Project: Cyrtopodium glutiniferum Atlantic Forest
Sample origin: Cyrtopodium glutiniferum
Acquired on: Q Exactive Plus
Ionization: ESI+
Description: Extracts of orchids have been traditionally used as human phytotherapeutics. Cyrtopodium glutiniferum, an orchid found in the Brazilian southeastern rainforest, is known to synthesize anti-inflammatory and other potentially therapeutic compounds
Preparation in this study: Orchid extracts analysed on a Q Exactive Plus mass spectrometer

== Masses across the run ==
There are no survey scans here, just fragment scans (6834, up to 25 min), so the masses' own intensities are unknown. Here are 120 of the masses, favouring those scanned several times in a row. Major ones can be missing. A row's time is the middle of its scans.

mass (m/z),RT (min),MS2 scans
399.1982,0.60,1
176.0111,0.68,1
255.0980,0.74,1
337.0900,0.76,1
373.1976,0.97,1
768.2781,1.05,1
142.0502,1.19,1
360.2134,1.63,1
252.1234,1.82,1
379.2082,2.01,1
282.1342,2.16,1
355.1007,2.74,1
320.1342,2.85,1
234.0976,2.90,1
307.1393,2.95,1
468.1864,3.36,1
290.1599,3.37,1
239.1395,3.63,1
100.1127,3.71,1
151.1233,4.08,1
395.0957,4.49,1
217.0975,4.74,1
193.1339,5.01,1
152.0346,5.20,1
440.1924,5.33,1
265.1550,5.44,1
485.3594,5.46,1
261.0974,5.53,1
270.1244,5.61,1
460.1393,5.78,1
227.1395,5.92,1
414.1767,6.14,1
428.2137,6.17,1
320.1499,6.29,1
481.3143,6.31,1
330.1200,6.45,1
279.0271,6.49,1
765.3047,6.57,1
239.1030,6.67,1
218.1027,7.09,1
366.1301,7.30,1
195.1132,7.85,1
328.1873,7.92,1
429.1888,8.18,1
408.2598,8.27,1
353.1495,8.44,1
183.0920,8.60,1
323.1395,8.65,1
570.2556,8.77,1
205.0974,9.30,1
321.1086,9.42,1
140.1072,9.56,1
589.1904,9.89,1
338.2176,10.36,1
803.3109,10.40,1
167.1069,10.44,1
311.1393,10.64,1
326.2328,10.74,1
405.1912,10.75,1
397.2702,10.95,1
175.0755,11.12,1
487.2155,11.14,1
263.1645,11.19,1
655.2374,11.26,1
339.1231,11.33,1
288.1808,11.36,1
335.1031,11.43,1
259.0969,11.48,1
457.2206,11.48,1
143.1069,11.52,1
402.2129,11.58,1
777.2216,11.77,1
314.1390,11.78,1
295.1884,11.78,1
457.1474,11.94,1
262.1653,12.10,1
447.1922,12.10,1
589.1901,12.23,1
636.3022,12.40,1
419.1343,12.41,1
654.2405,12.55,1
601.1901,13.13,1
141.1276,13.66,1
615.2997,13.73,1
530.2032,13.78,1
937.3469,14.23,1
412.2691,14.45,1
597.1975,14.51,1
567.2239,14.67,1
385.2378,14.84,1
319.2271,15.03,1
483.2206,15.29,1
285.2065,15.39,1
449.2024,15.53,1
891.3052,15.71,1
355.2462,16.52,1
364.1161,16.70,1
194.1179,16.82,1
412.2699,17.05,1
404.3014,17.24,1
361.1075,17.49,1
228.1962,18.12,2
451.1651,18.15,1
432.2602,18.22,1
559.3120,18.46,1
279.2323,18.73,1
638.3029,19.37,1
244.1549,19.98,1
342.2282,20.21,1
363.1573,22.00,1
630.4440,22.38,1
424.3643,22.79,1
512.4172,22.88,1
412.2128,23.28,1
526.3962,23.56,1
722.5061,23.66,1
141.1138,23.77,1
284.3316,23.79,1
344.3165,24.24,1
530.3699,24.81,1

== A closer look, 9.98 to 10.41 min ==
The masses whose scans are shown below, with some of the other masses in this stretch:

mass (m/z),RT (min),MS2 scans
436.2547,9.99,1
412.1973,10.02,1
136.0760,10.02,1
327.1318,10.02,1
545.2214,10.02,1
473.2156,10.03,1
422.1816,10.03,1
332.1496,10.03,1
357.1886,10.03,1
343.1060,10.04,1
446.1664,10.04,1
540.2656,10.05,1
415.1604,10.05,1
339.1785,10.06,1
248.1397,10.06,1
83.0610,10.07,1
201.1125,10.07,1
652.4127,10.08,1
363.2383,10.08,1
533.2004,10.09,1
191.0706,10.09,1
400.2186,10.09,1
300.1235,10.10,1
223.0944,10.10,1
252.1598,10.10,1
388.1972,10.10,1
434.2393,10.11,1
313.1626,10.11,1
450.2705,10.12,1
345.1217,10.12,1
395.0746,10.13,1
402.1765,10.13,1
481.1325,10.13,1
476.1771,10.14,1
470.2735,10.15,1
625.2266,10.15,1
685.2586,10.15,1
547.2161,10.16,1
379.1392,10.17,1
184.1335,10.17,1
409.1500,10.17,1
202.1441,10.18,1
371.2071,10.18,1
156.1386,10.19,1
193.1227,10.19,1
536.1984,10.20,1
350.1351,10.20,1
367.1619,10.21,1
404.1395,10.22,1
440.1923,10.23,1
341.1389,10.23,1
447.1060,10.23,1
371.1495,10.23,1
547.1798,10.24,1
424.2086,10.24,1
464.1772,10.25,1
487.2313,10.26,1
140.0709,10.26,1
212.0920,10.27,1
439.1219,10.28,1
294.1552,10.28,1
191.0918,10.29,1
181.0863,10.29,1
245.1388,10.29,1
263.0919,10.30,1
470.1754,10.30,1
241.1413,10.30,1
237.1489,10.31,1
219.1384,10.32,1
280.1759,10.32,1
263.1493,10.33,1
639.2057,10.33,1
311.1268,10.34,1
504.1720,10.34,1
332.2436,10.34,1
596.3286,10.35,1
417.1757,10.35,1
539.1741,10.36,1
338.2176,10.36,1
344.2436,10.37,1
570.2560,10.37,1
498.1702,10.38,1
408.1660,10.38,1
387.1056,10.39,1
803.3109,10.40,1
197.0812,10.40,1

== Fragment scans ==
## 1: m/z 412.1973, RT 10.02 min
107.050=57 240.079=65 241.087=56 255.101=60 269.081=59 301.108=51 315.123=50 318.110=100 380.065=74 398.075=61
Small ions: 107.050 C7H7O+.

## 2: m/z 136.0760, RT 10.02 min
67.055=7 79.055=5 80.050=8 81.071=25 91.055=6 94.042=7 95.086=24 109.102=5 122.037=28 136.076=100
Composition C8H10NO+; not identified further. Confidence 1.00.
Assigned peaks:
  67.055: C5H7+
  79.055: C6H7+
  80.050: C5H6N+
  81.071: C6H9+
  91.055: C7H7+
  94.042: C6H6O+•
  136.076: precursor

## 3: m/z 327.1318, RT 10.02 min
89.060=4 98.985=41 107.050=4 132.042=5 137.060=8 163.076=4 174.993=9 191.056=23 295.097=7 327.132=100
Ion formula probably C16H20N2NaO4+. Confidence 0.65.
Structure candidates for C16H20N2O4 [M+Na]+, most likely first:
  Tomaymycin, CC=C1CC2C(OC)Nc3cc(O)c(OC)cc3C(=O)N2C1 (0.22)
  other (0.78)
Assigned peaks:
  107.050: C7H7O+
  132.042: C6H7NNaO+
  137.060: C8H9O2+
  163.076: C10H11O2+
  191.056: C8H10NNaO3+•
  327.132: precursor

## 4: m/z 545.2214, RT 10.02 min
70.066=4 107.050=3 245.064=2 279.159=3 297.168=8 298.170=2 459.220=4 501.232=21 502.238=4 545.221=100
Losses from the precursor: CO2 to 501.232. Small ions: 107.050 C7H7O+, 70.066 C4H8N+.

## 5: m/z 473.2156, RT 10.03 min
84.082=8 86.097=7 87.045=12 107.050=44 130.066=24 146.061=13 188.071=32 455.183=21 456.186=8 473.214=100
Small ions: 130.066 C9H8N+, 107.050 C7H7O+, 87.045 C4H7O2+, 86.097 C5H12N+, 84.082 C5H10N+.

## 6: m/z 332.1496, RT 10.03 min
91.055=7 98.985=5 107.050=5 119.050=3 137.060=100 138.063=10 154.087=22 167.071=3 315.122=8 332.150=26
[M+H]+ of C18H21NO5; a weak lead is COc1cc(CCC(=O)NCCc2ccc(O)c(O)c2)ccc1O or something close to it. Confidence 0.50.
Structure candidates for C18H21NO5 [M+H]+, most likely first:
  COc1cc(CCC(=O)NCCc2ccc(O)c(O)c2)ccc1O (0.26)
  other (0.74)
Assigned peaks:
  91.055: C7H7+
  107.050: C7H7O+
  137.060: C8H9O2+
  154.087: C8H12NO2+
  332.150: precursor

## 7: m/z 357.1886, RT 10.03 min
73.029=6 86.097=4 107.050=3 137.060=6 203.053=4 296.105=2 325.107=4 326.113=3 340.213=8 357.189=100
Small ions: 107.050 C7H7O+, 86.097 C5H12N+, 73.029 C3H5O2+.

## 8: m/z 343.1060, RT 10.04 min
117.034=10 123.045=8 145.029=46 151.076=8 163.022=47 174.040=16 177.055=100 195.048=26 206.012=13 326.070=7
Ion C16H20KN2O4+, likely [M+K]+ of C16H20N2O4; structure open. Confidence 0.86. Class: Pyridines and derivatives. This ion alone may not settle the call.
Assigned peaks:
  117.034: C8H5O+
  123.045: C7H7O2+
  145.029: C9H5O2+
  151.076: C9H11O2+
  177.055: C10H9O3+

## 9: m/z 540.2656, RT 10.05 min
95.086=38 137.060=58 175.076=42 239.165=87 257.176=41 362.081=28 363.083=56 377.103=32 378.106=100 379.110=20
Ion C23H42NO13+, likely [M+NH4]+ of C23H38O13; structure open. This ion alone may not settle the call. Confidence 0.76.
Assigned peaks:
  95.086: C7H11+
  137.060: C8H9O2+
  175.076: C11H11O2+
  239.165: C14H23O3+
  257.176: C14H25O4+

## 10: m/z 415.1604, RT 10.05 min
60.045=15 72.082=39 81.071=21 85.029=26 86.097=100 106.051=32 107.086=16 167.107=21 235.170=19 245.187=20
Small ions: 107.086 C8H11+, 106.051 C3H8NO3+, 86.097 C5H12N+, 85.029 C4H5O2+, 81.071 C6H9+, 72.082 C4H10N+.

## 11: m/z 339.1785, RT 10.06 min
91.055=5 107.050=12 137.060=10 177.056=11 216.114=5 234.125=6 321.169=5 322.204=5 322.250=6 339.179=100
Ion formula probably C16H28NaO6+. This spectrum alone may not be enough to confirm it. Confidence 0.60.
Assigned peaks:
  91.055: C7H7+
  107.050: C7H7O+
  137.060: C8H9O2+
  177.056: C10H9O3+
  321.169: C16H26NaO5+
  339.179: precursor

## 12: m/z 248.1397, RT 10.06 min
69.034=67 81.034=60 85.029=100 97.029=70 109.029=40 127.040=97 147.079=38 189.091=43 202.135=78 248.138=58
Losses from the precursor: CH2O2 to 202.135. Small ions: 109.029 C6H5O2+, 97.029 C5H5O2+, 85.029 C4H5O2+, 81.034 C5H5O+.

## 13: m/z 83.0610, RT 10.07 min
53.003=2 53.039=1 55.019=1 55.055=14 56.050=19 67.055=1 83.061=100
Ion formula probably C4H7N2+. Confidence 0.83.
Structure candidates for C4H6N2 [M+H]+, most likely first:
  Fomepizole, Cc1cn[nH]c1 (0.09)
  4-methylimidazole, Cc1cnc[nH]1 (0.07)
  1-Methylimidazole, Cn1ccnc1 (0.05)
  2-Methylimidazole, Cc1ncc[nH]1 (0.04)
  other (0.75)
Assigned peaks:
  56.050: C3H6N+
  83.061: precursor

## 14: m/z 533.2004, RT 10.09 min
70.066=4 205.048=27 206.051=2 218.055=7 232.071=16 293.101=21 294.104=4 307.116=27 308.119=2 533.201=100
Small ions: 70.066 C4H8N+.

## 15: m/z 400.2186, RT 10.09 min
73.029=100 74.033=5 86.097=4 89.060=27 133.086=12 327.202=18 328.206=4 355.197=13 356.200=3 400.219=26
Ion formula probably C16H34NO10+. Confidence 0.65.
Structure candidates for C16H30O10 [M+NH4]+, most likely first:
  O=C(O)CCOCCOCCOCCOCCOCCOCCC(=O)O (0.38)
  O=COCCOCCOCCOCCOCCOCCOCCOC=O (in silico) (0.03)
  other (0.59)
Assigned peaks:
  73.029: C3H5O2+
  89.060: C4H9O2+
  133.086: C6H13O3+
  327.202: C14H31O8+
  355.197: C15H31O9+
  400.219: precursor

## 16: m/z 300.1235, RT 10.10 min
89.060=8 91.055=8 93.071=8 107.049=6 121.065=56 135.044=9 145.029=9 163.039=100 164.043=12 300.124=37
Formula C17H17NO4, ion [M+H]+. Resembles n-trans-caffeoyltyramine (O=C(C=Cc1ccc(O)c(O)c1)NCCc1ccc(O)cc1) but not peak for peak; possibly an isomer. (Phenylpropanoids and polyketides > Cinnamic acids and derivatives).
Assigned peaks:
  91.055: C7H7+
  93.071: C7H9+
  107.049: C7H7O+
  121.065: C8H9O+
  135.044: C8H7O2+
  145.029: C9H5O2+
  163.039: C9H7O3+
  300.124: precursor

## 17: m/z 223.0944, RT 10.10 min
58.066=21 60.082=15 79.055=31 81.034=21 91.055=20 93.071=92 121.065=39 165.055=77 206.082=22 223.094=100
Small ions: 93.071 C7H9+, 81.034 C5H5O+, 79.055 C6H7+.

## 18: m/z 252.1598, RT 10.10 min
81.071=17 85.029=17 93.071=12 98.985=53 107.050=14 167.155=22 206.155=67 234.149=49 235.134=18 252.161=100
Ion C14H22NO3+, likely [M+H]+ of C14H21NO3; structure open. Confidence 0.76.
Assigned peaks:
  81.071: C6H9+
  85.029: C4H5O2+
  93.071: C7H9+
  107.050: C7H7O+
  206.155: C13H20NO+
  234.149: C14H20NO2+
  235.134: C14H19O3+
  252.161: precursor

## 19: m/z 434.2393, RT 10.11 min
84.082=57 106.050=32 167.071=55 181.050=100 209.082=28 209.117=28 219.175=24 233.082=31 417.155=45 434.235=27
Small ions: 106.050 C3H8NO3+, 84.082 C5H10N+.

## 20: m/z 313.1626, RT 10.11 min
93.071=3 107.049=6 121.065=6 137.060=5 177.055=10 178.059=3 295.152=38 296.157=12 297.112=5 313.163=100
Losses from the precursor: H2O to 295.152. Small ions: 121.065 C8H9O+, 107.049 C7H7O+, 93.071 C7H9+.

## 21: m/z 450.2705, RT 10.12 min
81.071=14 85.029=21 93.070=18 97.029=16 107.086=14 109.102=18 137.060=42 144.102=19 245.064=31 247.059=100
Ion C21H40NO9+, likely [M+NH4]+ of C21H36O9; structure open. A better scan would help confirm this. Confidence 0.85.
Assigned peaks:
  81.071: C6H9+
  85.029: C4H5O2+
  93.070: C7H9+
  97.029: C5H5O2+
  107.086: C8H11+
  109.102: C8H13+
  137.060: C8H9O2+

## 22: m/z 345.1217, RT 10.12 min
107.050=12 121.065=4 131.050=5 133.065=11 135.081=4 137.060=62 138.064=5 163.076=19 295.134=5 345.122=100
Small ions: 135.081 C9H11O+, 133.065 C9H9O+, 121.065 C8H9O+, 107.050 C7H7O+. Tentative formulas, best first: C14H22N2O6P+, score 0.28; C12H25O9S+, score 0.21; C19H18N2NaO3+, score 0.09.

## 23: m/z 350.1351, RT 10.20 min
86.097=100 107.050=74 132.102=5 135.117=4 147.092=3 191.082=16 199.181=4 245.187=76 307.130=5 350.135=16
Small ions: 132.102 C6H14NO2+, 107.050 C7H7O+, 86.097 C5H12N+.

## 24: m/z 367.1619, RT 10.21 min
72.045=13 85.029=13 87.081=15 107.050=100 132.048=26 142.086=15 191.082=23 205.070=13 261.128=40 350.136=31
Losses from the precursor: NH3 to 350.136. Small ions: 107.050 C7H7O+, 87.081 C5H11O+, 85.029 C4H5O2+, 72.045 C3H6NO+.

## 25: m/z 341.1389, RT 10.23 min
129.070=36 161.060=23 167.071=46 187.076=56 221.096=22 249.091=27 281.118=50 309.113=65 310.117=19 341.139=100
Composition C20H21O5+; not identified further. Confidence 1.00.
Assigned peaks:
  129.070: C10H9+
  161.060: C10H9O2+
  167.071: C9H11O3+
  187.076: C12H11O2+
  221.096: C16H13O+
  249.091: C17H13O2+
  281.118: C18H17O3+
  309.113: C19H17O4+
  341.139: precursor

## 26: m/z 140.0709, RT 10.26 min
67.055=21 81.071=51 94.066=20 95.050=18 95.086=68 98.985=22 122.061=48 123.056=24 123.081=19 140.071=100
Composition C7H10NO2+; not identified further. Confidence 0.99.
Assigned peaks:
  67.055: C5H7+
  81.071: C6H9+
  94.066: C6H8N+
  95.050: C6H7O+
  122.061: C7H8NO+
  140.071: precursor

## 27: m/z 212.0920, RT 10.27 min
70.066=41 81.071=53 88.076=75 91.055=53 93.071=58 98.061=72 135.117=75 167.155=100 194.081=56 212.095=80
Losses from the precursor: H2O to 194.081. Small ions: 98.061 C5H8NO+, 93.071 C7H9+, 91.055 C7H7+, 88.076 C4H10NO+, 81.071 C6H9+.

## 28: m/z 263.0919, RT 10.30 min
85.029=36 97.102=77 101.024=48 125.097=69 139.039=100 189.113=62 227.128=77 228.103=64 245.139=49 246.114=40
Ion formula probably C14H15O5+. This spectrum alone may not be enough to confirm it.

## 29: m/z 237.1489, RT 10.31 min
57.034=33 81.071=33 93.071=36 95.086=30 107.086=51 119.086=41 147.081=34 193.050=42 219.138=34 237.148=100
Composition C14H21O3+; not identified further. Confidence 1.00.
Assigned peaks:
  57.034: C3H5O+
  81.071: C6H9+
  93.071: C7H9+
  95.086: C7H11+
  107.086: C8H11+
  119.086: C9H11+
  147.081: C10H11O+
  219.138: C14H19O2+
  237.148: precursor

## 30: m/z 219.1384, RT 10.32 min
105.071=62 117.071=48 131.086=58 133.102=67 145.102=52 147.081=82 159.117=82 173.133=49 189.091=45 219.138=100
Composition C14H19O2+; not identified further. Confidence 1.00.
Assigned peaks:
  105.071: C8H9+
  117.071: C9H9+
  131.086: C10H11+
  133.102: C10H13+
  145.102: C11H13+
  147.081: C10H11O+
  159.117: C12H15+
  173.133: C13H17+
  189.091: C12H13O2+
  219.138: precursor

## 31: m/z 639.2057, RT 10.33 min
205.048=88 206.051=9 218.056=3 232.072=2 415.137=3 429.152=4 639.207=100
Ion C31H36NaO13+, likely [M+Na]+ of C31H36O13; structure open. Confidence 0.97.
Assigned peaks:
  205.048: C9H10NaO4+
  639.207: precursor

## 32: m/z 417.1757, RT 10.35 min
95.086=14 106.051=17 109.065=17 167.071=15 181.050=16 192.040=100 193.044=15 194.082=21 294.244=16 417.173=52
Small ions: 109.065 C7H9O+, 106.051 C3H8NO3+, 95.086 C7H11+.

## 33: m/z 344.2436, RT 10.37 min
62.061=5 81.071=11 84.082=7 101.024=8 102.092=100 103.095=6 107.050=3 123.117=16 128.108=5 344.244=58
Ion C18H34NO5+, likely [M+H]+ of C18H33NO5; structure open. Confidence 0.96.
Structure candidates for C18H33NO5 [M+H]+, most likely first:
  CCCOC(=O)CCC(=O)OC1CC(C)(C)N(CCO)C(C)(C)C1 (in silico) (0.07)
  CC(C)OC(=O)CCC(=O)OC1CC(C)(C)N(CCO)C(C)(C)C1 (in silico) (0.04)
  other (0.89)
Assigned peaks:
  62.061: C2H8NO+
  81.071: C6H9+
  84.082: C5H10N+
  101.024: C4H5O3+
  102.092: C5H12NO+
  123.117: C9H15+
  128.108: C7H14NO+
  344.244: precursor

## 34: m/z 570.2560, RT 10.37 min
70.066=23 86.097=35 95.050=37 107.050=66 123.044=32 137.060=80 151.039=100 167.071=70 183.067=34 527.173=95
Ion formula probably C27H40NO12+. Confidence 0.51.
Assigned peaks:
  95.050: C6H7O+
  107.050: C7H7O+
  123.044: C7H7O2+
  137.060: C8H9O2+
  151.039: C8H7O3+
  167.071: C9H11O3+
  183.067: C9H11O4+

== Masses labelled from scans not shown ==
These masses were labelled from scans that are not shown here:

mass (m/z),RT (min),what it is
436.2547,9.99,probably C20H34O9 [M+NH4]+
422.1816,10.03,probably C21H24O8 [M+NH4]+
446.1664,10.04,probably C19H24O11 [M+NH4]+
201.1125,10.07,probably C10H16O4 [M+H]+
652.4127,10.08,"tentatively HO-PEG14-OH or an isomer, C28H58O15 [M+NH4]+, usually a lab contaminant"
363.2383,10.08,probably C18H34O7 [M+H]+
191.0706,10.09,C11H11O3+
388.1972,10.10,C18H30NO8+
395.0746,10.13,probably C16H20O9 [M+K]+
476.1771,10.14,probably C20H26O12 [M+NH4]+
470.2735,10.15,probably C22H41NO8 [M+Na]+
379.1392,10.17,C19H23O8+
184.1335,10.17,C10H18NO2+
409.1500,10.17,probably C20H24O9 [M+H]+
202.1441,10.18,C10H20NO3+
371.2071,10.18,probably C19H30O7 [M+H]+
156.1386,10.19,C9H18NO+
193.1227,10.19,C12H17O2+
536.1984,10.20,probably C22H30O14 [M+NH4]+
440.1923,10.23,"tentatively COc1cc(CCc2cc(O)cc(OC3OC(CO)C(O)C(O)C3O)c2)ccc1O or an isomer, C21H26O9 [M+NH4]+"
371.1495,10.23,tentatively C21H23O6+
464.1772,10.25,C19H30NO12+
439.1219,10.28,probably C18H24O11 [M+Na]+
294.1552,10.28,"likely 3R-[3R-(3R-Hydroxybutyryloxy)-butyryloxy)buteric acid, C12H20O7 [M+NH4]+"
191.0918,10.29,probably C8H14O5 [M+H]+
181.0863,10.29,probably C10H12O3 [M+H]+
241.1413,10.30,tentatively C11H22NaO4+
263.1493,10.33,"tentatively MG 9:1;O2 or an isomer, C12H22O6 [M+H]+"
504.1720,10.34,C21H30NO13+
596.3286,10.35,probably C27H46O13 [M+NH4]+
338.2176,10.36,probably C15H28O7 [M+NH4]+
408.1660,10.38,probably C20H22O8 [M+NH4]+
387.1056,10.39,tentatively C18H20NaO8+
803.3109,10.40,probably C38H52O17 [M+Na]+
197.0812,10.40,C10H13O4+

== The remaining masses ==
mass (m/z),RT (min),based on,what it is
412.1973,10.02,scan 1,unknown
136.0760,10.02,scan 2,C8H10NO+
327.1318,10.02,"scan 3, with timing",probably [M+Na]+ of the molecule that gives 343.1060 (C16H20N2O4)
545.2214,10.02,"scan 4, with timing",probably [M+Na]+ of the molecule that gives 540.2656 (C23H38O13)
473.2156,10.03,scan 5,unknown
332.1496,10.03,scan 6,"tentatively COc1cc(CCC(=O)NCCc2ccc(O)c(O)c2)ccc1O or an isomer, C18H21NO5 [M+H]+"
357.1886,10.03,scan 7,unknown
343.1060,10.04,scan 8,probably C16H20N2O4 [M+K]+
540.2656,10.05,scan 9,probably C23H38O13 [M+NH4]+
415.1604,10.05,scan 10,unknown
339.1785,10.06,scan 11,tentatively C16H28NaO6+
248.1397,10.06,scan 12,unknown
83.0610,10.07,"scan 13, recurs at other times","tentatively C4H7N2+ (perhaps background, or a peak's tail)"
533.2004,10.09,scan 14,unknown
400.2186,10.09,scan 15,tentatively C16H34NO10+
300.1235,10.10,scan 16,"tentatively n-trans-caffeoyltyramine or an isomer, C17H17NO4 [M+H]+"
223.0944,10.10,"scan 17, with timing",probably [M+Na]+ of the molecule that gives 201.1125 (C10H16O4)
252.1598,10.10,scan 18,probably C14H21NO3 [M+H]+
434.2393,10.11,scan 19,unknown
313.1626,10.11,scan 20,unknown
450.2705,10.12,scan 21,probably C21H36O9 [M+NH4]+
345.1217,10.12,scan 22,unknown
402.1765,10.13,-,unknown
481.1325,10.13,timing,probably [M+Na]+ of the molecule that gives 476.1771 (C20H26O12)
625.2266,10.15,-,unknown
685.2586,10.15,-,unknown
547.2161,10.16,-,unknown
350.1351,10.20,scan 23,unknown
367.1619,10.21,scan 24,unknown
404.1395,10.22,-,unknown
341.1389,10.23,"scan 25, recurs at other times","C20H21O5+ (perhaps background, or a peak's tail)"
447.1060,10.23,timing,probably [M+K]+ of the molecule that gives 409.1500 (C20H24O9)
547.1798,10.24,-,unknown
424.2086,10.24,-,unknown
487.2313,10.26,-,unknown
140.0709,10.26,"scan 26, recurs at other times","C7H10NO2+ (perhaps background, or a peak's tail)"
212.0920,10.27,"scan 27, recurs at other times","unknown (perhaps background, or a peak's tail)"
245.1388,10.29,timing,probably [M+H-H2O]+ of the molecule that gives 263.1493 (tentatively MG 9:1;O2 or an isomer)
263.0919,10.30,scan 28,tentatively C14H15O5+
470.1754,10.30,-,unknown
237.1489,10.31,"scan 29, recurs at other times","C14H21O3+ (perhaps background, or a peak's tail)"
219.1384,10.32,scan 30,C14H19O2+
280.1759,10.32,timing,probably [M+NH4]+ of the molecule that gives 263.1493 (tentatively MG 9:1;O2 or an isomer)
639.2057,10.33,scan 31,probably C31H36O13 [M+Na]+
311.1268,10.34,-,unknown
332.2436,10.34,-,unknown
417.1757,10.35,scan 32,unknown
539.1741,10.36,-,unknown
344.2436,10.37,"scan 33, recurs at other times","probably C18H33NO5 [M+H]+ (perhaps background, or a peak's tail)"
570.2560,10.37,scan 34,tentatively C27H40NO12+
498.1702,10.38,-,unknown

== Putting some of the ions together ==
- At 10.04 min, 2 masses probably come from one molecule, C16H20N2O4: 343.1060 [M+K]+ and 327.1318 [M+Na]+.
- At 10.05 min, 2 masses probably come from one molecule, C23H38O13: 540.2656 [M+NH4]+ and 545.2214 [M+Na]+.
- At 10.07 min, 2 masses probably come from one molecule, C10H16O4: 201.1125 [M+H]+ and 223.0944 [M+Na]+.
- At 10.14 min, 2 masses probably come from one molecule, C20H26O12: 476.1771 [M+NH4]+ and 481.1325 [M+Na]+.
- At 10.17 min, 2 masses probably come from one molecule, C20H24O9: 409.1500 [M+H]+ and 447.1060 [M+K]+.
- At 10.33 min, 3 masses probably come from one molecule, tentatively MG 9:1;O2 or an isomer (C12H22O6): 263.1493 [M+H]+, 280.1759 [M+NH4]+ and 245.1388 [M+H-H2O]+.